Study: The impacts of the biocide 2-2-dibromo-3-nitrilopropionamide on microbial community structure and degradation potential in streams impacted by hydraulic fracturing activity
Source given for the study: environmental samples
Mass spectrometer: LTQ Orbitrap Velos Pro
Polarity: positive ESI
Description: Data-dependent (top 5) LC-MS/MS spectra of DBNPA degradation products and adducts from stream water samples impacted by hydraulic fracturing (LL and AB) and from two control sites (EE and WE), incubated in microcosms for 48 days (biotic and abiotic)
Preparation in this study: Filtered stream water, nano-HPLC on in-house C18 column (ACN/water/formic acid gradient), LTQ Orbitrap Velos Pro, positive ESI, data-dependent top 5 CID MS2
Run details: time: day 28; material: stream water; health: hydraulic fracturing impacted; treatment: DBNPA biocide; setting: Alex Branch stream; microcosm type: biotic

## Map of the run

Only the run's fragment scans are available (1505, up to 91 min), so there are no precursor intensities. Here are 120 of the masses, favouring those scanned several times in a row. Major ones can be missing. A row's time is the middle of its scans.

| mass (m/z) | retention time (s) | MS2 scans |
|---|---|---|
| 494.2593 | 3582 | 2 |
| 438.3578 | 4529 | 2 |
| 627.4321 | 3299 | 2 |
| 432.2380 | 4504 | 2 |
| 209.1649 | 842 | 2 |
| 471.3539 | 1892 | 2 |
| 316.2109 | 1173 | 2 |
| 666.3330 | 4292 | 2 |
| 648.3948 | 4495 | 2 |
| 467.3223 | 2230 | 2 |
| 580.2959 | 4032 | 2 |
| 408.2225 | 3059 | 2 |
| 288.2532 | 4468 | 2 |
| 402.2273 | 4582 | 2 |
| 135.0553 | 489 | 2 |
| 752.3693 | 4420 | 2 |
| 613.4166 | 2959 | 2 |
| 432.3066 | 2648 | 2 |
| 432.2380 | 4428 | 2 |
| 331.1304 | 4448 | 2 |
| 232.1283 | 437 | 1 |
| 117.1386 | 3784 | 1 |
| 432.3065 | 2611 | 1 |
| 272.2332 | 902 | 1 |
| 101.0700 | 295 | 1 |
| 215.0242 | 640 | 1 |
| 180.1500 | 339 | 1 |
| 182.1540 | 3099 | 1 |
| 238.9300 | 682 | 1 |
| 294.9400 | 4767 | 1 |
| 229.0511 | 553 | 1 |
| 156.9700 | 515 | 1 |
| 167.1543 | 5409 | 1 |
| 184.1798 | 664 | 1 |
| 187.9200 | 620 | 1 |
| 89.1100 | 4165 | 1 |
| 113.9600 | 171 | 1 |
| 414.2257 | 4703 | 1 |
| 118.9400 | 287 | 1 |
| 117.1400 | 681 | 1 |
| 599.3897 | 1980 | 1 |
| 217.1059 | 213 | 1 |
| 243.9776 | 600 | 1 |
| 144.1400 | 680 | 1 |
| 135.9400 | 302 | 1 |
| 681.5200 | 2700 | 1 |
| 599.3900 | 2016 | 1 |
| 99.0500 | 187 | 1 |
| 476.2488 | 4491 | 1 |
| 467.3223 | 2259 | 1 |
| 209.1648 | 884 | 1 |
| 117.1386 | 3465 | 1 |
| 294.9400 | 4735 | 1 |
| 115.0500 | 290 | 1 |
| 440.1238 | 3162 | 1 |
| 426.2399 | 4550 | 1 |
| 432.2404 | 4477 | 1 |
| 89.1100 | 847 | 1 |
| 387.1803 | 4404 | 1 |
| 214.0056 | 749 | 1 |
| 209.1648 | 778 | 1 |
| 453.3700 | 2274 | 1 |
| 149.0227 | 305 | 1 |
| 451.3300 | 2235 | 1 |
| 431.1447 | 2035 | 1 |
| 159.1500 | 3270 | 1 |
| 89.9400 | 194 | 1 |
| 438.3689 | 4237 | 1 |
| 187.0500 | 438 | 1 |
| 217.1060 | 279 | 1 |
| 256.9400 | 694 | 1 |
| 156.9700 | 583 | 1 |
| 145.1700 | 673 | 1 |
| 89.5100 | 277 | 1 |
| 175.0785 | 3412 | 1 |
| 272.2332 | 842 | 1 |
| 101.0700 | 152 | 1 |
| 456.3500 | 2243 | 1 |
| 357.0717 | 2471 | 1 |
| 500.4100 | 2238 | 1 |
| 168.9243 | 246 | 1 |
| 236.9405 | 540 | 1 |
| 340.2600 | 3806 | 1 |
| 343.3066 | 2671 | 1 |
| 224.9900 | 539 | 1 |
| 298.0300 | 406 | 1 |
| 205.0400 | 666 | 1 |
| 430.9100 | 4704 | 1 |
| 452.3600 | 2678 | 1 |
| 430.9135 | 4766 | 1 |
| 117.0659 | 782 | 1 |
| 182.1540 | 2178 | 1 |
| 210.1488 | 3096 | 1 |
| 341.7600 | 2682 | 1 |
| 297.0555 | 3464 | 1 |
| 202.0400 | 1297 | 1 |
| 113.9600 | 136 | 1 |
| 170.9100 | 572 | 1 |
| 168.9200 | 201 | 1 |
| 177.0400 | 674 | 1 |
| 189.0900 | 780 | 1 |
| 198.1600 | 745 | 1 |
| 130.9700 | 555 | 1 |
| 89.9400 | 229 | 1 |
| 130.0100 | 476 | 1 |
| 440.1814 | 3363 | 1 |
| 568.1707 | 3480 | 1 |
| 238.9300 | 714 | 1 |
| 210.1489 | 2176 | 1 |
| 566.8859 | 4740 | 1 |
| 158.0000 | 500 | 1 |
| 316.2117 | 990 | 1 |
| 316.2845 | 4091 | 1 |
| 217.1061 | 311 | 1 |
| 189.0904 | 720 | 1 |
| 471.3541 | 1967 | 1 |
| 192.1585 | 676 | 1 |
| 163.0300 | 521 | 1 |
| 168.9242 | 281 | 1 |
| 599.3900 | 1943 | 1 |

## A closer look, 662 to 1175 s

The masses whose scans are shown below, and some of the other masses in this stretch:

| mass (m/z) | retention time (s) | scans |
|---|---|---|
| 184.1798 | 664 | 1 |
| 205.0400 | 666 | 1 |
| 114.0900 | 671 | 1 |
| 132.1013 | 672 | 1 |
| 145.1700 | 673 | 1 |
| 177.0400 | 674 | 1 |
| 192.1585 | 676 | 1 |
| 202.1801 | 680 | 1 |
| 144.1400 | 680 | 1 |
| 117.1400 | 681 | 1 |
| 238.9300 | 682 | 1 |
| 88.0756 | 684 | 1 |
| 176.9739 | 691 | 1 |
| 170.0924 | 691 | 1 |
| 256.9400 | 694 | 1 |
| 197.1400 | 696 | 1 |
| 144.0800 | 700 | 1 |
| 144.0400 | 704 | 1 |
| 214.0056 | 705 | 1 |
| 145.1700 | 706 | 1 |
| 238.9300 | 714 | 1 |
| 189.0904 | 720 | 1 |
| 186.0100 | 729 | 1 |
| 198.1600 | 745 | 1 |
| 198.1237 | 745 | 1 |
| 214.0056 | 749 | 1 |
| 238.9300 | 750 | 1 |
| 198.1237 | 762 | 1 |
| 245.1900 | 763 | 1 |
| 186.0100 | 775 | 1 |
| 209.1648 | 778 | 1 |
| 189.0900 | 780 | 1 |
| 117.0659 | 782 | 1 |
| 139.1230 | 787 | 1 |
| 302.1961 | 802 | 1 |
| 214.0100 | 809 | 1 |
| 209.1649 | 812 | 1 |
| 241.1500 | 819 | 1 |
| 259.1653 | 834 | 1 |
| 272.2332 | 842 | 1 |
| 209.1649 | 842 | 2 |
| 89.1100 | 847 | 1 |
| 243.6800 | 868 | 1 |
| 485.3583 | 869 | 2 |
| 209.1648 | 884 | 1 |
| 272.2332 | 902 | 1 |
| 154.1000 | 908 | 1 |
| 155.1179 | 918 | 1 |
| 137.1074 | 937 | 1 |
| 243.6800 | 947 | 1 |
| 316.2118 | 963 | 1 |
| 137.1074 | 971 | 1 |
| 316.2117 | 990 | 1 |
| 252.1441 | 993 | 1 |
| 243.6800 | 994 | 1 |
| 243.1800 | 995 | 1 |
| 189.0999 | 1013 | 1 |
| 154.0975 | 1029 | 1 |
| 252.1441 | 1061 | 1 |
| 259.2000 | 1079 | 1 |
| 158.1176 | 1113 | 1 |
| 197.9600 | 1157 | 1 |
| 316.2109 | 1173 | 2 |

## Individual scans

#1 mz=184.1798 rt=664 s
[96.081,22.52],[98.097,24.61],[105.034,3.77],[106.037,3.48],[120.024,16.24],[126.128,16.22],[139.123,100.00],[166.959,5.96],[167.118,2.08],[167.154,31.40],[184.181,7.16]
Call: Likely formula C10H21N3 ([M+H]+, ion C10H22N3+). Confidence 0.72.
Peaks: 184.181 C10H22N3+ precursor; 167.154 C10H19N2+ loss of NH3; 139.123 C8H15N2+ loss of C2H7N; 126.128 C8H16N+ loss of C2H6N2; 98.097 C6H12N+ loss of C4H10N2; 96.081 C6H10N+ loss of C4H12N2

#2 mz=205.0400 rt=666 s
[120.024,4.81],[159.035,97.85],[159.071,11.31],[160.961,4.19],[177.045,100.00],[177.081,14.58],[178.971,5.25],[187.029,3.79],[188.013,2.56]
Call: Losses from the precursor: CO to 177.045, CH2O2 to 159.035. Tentative formulas, best first: C5H9N4O3S+ 0.45; C10H6FN2O2+ 0.29.

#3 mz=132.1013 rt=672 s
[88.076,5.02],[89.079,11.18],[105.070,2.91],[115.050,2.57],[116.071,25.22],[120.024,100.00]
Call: Likely formula C6H13NO2 ([M+H]+, ion C6H14NO2+). Much of the strong signal is not assigned to this ion.

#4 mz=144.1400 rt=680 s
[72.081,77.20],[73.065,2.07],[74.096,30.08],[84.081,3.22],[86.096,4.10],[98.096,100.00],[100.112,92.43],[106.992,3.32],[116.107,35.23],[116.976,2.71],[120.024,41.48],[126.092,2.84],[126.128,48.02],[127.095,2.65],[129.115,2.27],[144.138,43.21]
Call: Likely formula C8H17NO ([M+H]+, ion C8H18NO+). Confidence 0.90.
Peaks: 144.138 C8H18NO+ precursor; 126.128 C8H16N+ loss of H2O; 116.107 C6H14NO+ loss of C2H4; 100.112 C6H14N+ loss of C2H4O; 98.096 C6H12N+ loss of C2H6O; 86.096 C5H12N+ loss of C3H6O; 74.096 C4H12N+ loss of C4H6O; 72.081 C4H10N+ loss of C4H8O

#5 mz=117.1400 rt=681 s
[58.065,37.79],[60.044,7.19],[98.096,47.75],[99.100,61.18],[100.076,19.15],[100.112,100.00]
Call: Likely formula C6H16N2 ([M+H]+, ion C6H17N2+). Confidence 0.87. Likely class: Organonitrogen compounds.
Peaks: 100.112 C6H14N+ loss of NH3; 58.065 C3H8N+ loss of C3H9N

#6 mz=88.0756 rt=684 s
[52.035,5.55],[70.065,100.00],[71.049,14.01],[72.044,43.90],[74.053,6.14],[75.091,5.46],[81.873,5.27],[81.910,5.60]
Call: Likely formula C4H9NO ([M+H]+, ion C4H10NO+). Confidence 0.82.
Peaks: 72.044 C3H6NO+ loss of CH4; 71.049 C4H7O+ loss of NH3; 70.065 C4H8N+ loss of H2O

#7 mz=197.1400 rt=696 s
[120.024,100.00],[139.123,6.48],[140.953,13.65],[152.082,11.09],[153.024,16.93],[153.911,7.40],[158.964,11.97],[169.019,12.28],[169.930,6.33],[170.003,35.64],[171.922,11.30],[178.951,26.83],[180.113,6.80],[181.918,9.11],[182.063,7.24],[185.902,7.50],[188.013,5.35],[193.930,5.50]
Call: Losses from the precursor: C2H7N to 152.082. Low-mass fragments fit 139.123 C8H15N2+.

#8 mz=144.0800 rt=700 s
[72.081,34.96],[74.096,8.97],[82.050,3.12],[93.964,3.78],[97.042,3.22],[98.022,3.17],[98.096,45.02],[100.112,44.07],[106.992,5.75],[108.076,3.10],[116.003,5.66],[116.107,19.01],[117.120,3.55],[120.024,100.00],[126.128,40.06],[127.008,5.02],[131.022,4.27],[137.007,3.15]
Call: Unknown.

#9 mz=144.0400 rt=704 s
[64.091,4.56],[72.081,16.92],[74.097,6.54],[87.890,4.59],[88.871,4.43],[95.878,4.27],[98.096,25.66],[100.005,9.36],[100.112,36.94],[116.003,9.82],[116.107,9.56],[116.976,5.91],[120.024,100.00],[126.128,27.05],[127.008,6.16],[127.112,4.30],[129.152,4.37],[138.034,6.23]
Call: Unassigned.

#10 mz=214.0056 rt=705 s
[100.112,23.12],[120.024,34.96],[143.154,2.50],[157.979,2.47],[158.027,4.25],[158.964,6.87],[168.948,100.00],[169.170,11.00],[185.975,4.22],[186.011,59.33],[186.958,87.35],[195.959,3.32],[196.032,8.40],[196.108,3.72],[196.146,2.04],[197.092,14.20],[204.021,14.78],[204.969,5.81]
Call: Losses from the precursor: CO to 186.011, C2H7N to 168.948.

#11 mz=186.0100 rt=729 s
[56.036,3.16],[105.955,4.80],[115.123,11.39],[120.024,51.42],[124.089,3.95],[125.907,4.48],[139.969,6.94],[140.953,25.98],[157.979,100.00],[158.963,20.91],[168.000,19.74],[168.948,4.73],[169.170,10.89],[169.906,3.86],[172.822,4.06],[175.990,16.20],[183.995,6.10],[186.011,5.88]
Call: Losses from the precursor: H2O to 168.000, C2H4 to 157.979, C2H7N to 140.953.

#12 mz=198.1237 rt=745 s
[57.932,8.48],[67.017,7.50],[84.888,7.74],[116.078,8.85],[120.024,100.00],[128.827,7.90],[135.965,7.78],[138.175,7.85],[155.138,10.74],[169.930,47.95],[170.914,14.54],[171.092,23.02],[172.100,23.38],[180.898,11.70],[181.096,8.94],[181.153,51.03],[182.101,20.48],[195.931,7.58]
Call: Composition C9H16N3O2+; not identified further. This scan alone may not settle the call. Much of the strong signal is not assigned to this ion.

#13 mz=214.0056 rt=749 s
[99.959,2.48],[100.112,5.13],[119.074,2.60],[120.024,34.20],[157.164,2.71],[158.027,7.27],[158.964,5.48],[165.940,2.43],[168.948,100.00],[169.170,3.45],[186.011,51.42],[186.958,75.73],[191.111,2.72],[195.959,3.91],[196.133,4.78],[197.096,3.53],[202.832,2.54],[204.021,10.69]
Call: Losses from the precursor: CO to 186.011, C2H7N to 168.948.

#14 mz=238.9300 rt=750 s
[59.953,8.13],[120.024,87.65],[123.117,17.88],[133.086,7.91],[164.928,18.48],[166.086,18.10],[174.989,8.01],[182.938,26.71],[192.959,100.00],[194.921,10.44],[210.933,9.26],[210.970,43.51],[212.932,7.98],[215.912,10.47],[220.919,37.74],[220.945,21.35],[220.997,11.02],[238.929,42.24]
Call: Likely inorganic or metal-containing ion. Confidence 0.80.

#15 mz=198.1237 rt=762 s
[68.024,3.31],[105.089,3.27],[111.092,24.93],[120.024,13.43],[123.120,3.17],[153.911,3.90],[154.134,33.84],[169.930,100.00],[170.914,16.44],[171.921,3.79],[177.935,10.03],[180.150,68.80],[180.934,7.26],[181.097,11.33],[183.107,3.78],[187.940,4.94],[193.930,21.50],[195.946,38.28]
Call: Tentative composition C9H16N3O2+. Much of the strong signal is not assigned to this ion.

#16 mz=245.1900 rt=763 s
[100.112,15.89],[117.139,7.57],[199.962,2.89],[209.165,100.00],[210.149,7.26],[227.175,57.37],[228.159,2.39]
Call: No annotation.

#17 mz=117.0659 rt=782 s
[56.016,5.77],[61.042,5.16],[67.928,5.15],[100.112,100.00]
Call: Likely formula C4H8N2O2 ([M+H]+, ion C4H9N2O2+). Much of the strong signal is not assigned to this ion.

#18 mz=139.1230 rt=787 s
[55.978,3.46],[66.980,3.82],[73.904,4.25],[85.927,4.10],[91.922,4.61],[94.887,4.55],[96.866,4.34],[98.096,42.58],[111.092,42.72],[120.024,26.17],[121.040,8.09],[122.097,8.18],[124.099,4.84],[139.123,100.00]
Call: Composition C8H15N2+; not identified further. Confidence 0.99.
Peaks: 139.123 C8H15N2+ precursor; 122.097 C8H12N+ loss of NH3; 111.092 C6H11N2+ loss of C2H4; 98.096 C6H12N+ loss of C2H3N

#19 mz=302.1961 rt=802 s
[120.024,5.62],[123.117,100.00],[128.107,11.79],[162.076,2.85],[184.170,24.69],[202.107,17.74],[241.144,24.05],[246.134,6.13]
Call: Likely formula C15H27NO5 ([M+H]+, ion C15H28NO5+). Confidence 0.92. Likely class: Fatty Acyls.
Chance of each structure for C15H27NO5 [M+H]+: 15% CC1(C)CC(OC(=O)CCC(=O)O)CC(C)(C)N1CCO; 8% CC1(C)CC(O)CC(C)(C)N1CCOC(=O)CCC(=O)O; 4% CCON1C(C)(C)CC(OC(=O)CCC(=O)O)CC1(C)C; 4% CC(O)N1C(C)(C)CC(OC(=O)CCC(=O)O)CC1(C)C; 69% other
Peaks: 246.134 C11H20NO5+ loss of C4H8; 241.144 C13H21O4+ loss of C2H7NO; 202.107 C9H16NO4+; 184.170 C11H22NO+; 128.107 C7H14NO+; 123.117 C9H15+

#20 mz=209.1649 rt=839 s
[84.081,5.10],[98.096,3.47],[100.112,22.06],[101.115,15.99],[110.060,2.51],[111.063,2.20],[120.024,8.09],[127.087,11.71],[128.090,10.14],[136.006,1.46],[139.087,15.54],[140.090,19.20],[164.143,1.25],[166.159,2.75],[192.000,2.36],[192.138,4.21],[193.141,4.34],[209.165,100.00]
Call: Tentative composition C12H21N2O+. Confidence 0.55.
Peaks: 209.165 C12H21N2O+ precursor; 192.138 C12H18NO+ loss of NH3; 166.159 C11H20N+ loss of HNCO; 164.143 C11H18N+ loss of CH3NO; 139.087 C7H11N2O+ loss of C5H10; 127.087 C6H11N2O+ loss of C6H10; 110.060 C6H8NO+ loss of C6H13N; 100.112 C6H14N+; 98.096 C6H12N+; 84.081 C5H10N+

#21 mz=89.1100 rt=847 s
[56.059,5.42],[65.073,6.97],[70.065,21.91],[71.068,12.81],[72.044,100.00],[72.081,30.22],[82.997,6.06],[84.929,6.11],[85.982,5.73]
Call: Not annotated.

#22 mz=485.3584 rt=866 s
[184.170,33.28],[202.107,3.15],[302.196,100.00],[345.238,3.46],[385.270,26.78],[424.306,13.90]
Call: Tentative formulas, best first: C26H49N2O6+ 0.51. Under C26H49N2O6+: assigned product ions: 424.306 C24H42NO5+, 385.270 C20H37N2O5+, 302.196 C15H28NO5+, 184.170 C11H22NO+.

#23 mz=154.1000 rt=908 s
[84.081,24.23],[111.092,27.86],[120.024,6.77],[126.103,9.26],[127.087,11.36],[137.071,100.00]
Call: Unassigned.

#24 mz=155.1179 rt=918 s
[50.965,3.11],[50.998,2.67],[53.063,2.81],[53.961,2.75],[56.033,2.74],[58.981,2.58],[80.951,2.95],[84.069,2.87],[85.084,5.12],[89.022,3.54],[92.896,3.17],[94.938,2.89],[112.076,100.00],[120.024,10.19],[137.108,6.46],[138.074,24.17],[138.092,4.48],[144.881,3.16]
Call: Composition C8H15N2O+; not identified further. This ion alone may not settle the call. Confidence 0.94.
Peaks: 138.092 C8H12NO+ loss of NH3; 137.108 C8H13N2+ loss of H2O; 112.076 C6H10NO+ loss of C2H5N

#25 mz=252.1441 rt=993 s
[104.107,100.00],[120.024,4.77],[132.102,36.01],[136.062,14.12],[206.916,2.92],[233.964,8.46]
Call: Low-mass fragments fit 104.107 C5H14NO+. Tentative formulas, best first: C10H22NO6+ 0.64.

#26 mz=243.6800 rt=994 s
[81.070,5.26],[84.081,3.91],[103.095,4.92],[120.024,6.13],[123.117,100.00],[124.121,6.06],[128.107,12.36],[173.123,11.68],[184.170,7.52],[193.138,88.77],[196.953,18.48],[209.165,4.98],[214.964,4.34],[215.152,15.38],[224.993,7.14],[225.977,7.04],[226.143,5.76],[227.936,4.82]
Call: Unknown.

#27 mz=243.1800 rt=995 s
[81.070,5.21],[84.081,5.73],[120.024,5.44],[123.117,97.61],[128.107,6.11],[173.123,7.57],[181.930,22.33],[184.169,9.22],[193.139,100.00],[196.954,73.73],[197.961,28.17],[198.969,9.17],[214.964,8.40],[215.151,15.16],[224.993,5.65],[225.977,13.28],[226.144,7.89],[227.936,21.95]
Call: Low-mass fragments fit 84.081 C5H10N+.

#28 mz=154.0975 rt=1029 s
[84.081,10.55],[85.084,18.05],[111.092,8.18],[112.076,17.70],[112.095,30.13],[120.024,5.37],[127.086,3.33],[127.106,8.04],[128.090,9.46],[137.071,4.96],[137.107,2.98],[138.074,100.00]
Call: Tentative composition C7H12N3O+. Much of the strong signal is not assigned to this ion.

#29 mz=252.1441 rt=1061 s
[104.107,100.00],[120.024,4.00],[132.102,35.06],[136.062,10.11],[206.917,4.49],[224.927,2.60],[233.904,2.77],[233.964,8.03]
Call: Likely formula C10H22NO6 ([M]+, ion C10H22NO6+). Confidence 0.78.
Chance of each structure for C10H22NO6 [M]+: 20% C[N+](C)(C)CCOC(=O)C(O)C(O)C(O)CO (in silico); 80% other
Peaks: 132.102 C6H14NO2+; 104.107 C5H14NO+

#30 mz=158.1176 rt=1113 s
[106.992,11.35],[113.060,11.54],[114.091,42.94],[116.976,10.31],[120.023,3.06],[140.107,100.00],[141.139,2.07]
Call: Likely formula C8H15NO2 ([M+H]+, ion C8H16NO2+). Confidence 0.89.
Peaks: 140.107 C8H14NO+ loss of H2O; 114.091 C6H12NO+ loss of C2H4O; 113.060 C6H9O2+ loss of C2H7N

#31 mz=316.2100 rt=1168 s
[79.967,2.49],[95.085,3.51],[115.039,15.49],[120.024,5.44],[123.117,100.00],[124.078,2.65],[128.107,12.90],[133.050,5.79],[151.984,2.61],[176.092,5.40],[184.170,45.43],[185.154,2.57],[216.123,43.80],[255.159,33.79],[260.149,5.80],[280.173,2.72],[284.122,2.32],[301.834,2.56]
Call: Tentatively COC(=O)CCC(=O)OCCN1C(C)(C)CC(O)CC1(C)C or a related isomer (C16H29NO5, [M+H]+). Confidence 0.51. Likely class: Fatty Acyls.
Chance of each structure for C16H29NO5 [M+H]+: 26% COC(=O)CCC(=O)OCCN1C(C)(C)CC(O)CC1(C)C; 12% C=C(CC(=O)OC)OOCCN1C(C)(C)CC(O)CC1(C)C; 4% COC(=O)CCC(=O)OCCN1C(C)(C)CCC(O)C1(C)C; 58% other
Peaks: 260.149 C12H22NO5+ loss of C4H8; 255.159 C14H23O4+ loss of C2H7NO; 216.123 C10H18NO4+; 184.170 C11H22NO+; 176.092 C7H14NO4+; 133.050 C5H9O4+; 128.107 C7H14NO+; 123.117 C9H15+; 115.039 C5H7O3+

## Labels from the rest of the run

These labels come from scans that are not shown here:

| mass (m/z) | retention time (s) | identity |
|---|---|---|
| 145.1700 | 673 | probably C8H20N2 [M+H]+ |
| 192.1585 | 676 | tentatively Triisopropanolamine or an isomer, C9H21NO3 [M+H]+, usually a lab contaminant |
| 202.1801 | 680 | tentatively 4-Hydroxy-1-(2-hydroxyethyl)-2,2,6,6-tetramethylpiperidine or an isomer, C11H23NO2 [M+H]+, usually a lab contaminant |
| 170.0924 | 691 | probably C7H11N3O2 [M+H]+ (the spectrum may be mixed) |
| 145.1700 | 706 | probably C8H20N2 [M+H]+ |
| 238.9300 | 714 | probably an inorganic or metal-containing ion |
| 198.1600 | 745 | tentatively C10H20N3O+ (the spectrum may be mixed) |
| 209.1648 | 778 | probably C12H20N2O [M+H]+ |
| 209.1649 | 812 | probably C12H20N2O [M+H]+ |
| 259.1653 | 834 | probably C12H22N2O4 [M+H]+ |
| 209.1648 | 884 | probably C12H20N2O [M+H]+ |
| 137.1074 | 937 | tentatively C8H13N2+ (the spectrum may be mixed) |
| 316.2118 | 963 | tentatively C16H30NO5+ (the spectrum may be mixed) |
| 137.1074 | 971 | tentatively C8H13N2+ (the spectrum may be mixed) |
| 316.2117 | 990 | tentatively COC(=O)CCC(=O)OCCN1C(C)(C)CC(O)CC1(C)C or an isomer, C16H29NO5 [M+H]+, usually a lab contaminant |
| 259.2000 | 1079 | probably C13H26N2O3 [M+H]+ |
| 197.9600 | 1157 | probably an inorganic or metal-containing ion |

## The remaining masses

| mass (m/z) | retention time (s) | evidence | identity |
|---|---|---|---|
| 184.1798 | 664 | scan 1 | probably C10H21N3 [M+H]+ |
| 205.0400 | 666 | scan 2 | unknown |
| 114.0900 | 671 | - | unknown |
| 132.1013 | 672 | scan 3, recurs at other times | probably C6H13NO2 [M+H]+ (the spectrum may be mixed) (perhaps background, or a peak's tail) |
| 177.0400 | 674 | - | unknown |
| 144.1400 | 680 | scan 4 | probably C8H17NO [M+H]+ |
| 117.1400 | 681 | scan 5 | probably C6H16N2 [M+H]+ |
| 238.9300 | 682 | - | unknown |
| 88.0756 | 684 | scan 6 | probably C4H9NO [M+H]+ |
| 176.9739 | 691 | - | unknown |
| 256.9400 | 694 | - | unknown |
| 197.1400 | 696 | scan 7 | unknown |
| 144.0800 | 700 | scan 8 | unknown |
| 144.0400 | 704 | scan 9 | unknown |
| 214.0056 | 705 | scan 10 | unknown |
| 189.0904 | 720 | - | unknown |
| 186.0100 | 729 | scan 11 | unknown |
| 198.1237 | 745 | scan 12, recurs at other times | probably C9H16N3O2+ (the spectrum may be mixed) (perhaps background, or a peak's tail) |
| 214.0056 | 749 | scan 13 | unknown |
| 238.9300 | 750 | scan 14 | probably an inorganic or metal-containing ion |
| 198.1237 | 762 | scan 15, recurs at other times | tentatively C9H16N3O2+ (the spectrum may be mixed) (perhaps background, or a peak's tail) |
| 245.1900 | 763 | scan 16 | unknown |
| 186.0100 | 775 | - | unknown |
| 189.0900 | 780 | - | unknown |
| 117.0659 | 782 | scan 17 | probably C4H8N2O2 [M+H]+ (the spectrum may be mixed) |
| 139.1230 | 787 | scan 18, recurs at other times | C8H15N2+ (perhaps background, or a peak's tail) |
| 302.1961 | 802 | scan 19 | probably C15H27NO5 [M+H]+ |
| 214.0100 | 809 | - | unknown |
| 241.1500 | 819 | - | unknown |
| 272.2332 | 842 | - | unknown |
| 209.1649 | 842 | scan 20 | tentatively C12H21N2O+ |
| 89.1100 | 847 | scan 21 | unknown |
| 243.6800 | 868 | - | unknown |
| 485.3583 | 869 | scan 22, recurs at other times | unknown (perhaps background, or a peak's tail) |
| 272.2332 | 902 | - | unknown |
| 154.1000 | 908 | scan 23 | unknown |
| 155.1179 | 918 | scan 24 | probably C8H15N2O+ |
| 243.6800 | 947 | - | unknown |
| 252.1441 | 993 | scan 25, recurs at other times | unknown (perhaps background, or a peak's tail) |
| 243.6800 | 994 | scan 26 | unknown |
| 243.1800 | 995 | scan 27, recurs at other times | unknown (perhaps background, or a peak's tail) |
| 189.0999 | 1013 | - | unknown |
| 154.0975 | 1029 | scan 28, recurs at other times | tentatively C7H12N3O+ (the spectrum may be mixed) (perhaps background, or a peak's tail) |
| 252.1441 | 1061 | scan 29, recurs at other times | probably C10H22NO6 [M]+ (perhaps background, or a peak's tail) |
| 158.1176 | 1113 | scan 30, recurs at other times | probably C8H15NO2 [M+H]+ (perhaps background, or a peak's tail) |
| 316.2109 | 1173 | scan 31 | tentatively COC(=O)CCC(=O)OCCN1C(C)(C)CC(O)CC1(C)C or an isomer, C16H29NO5 [M+H]+, usually a lab contaminant |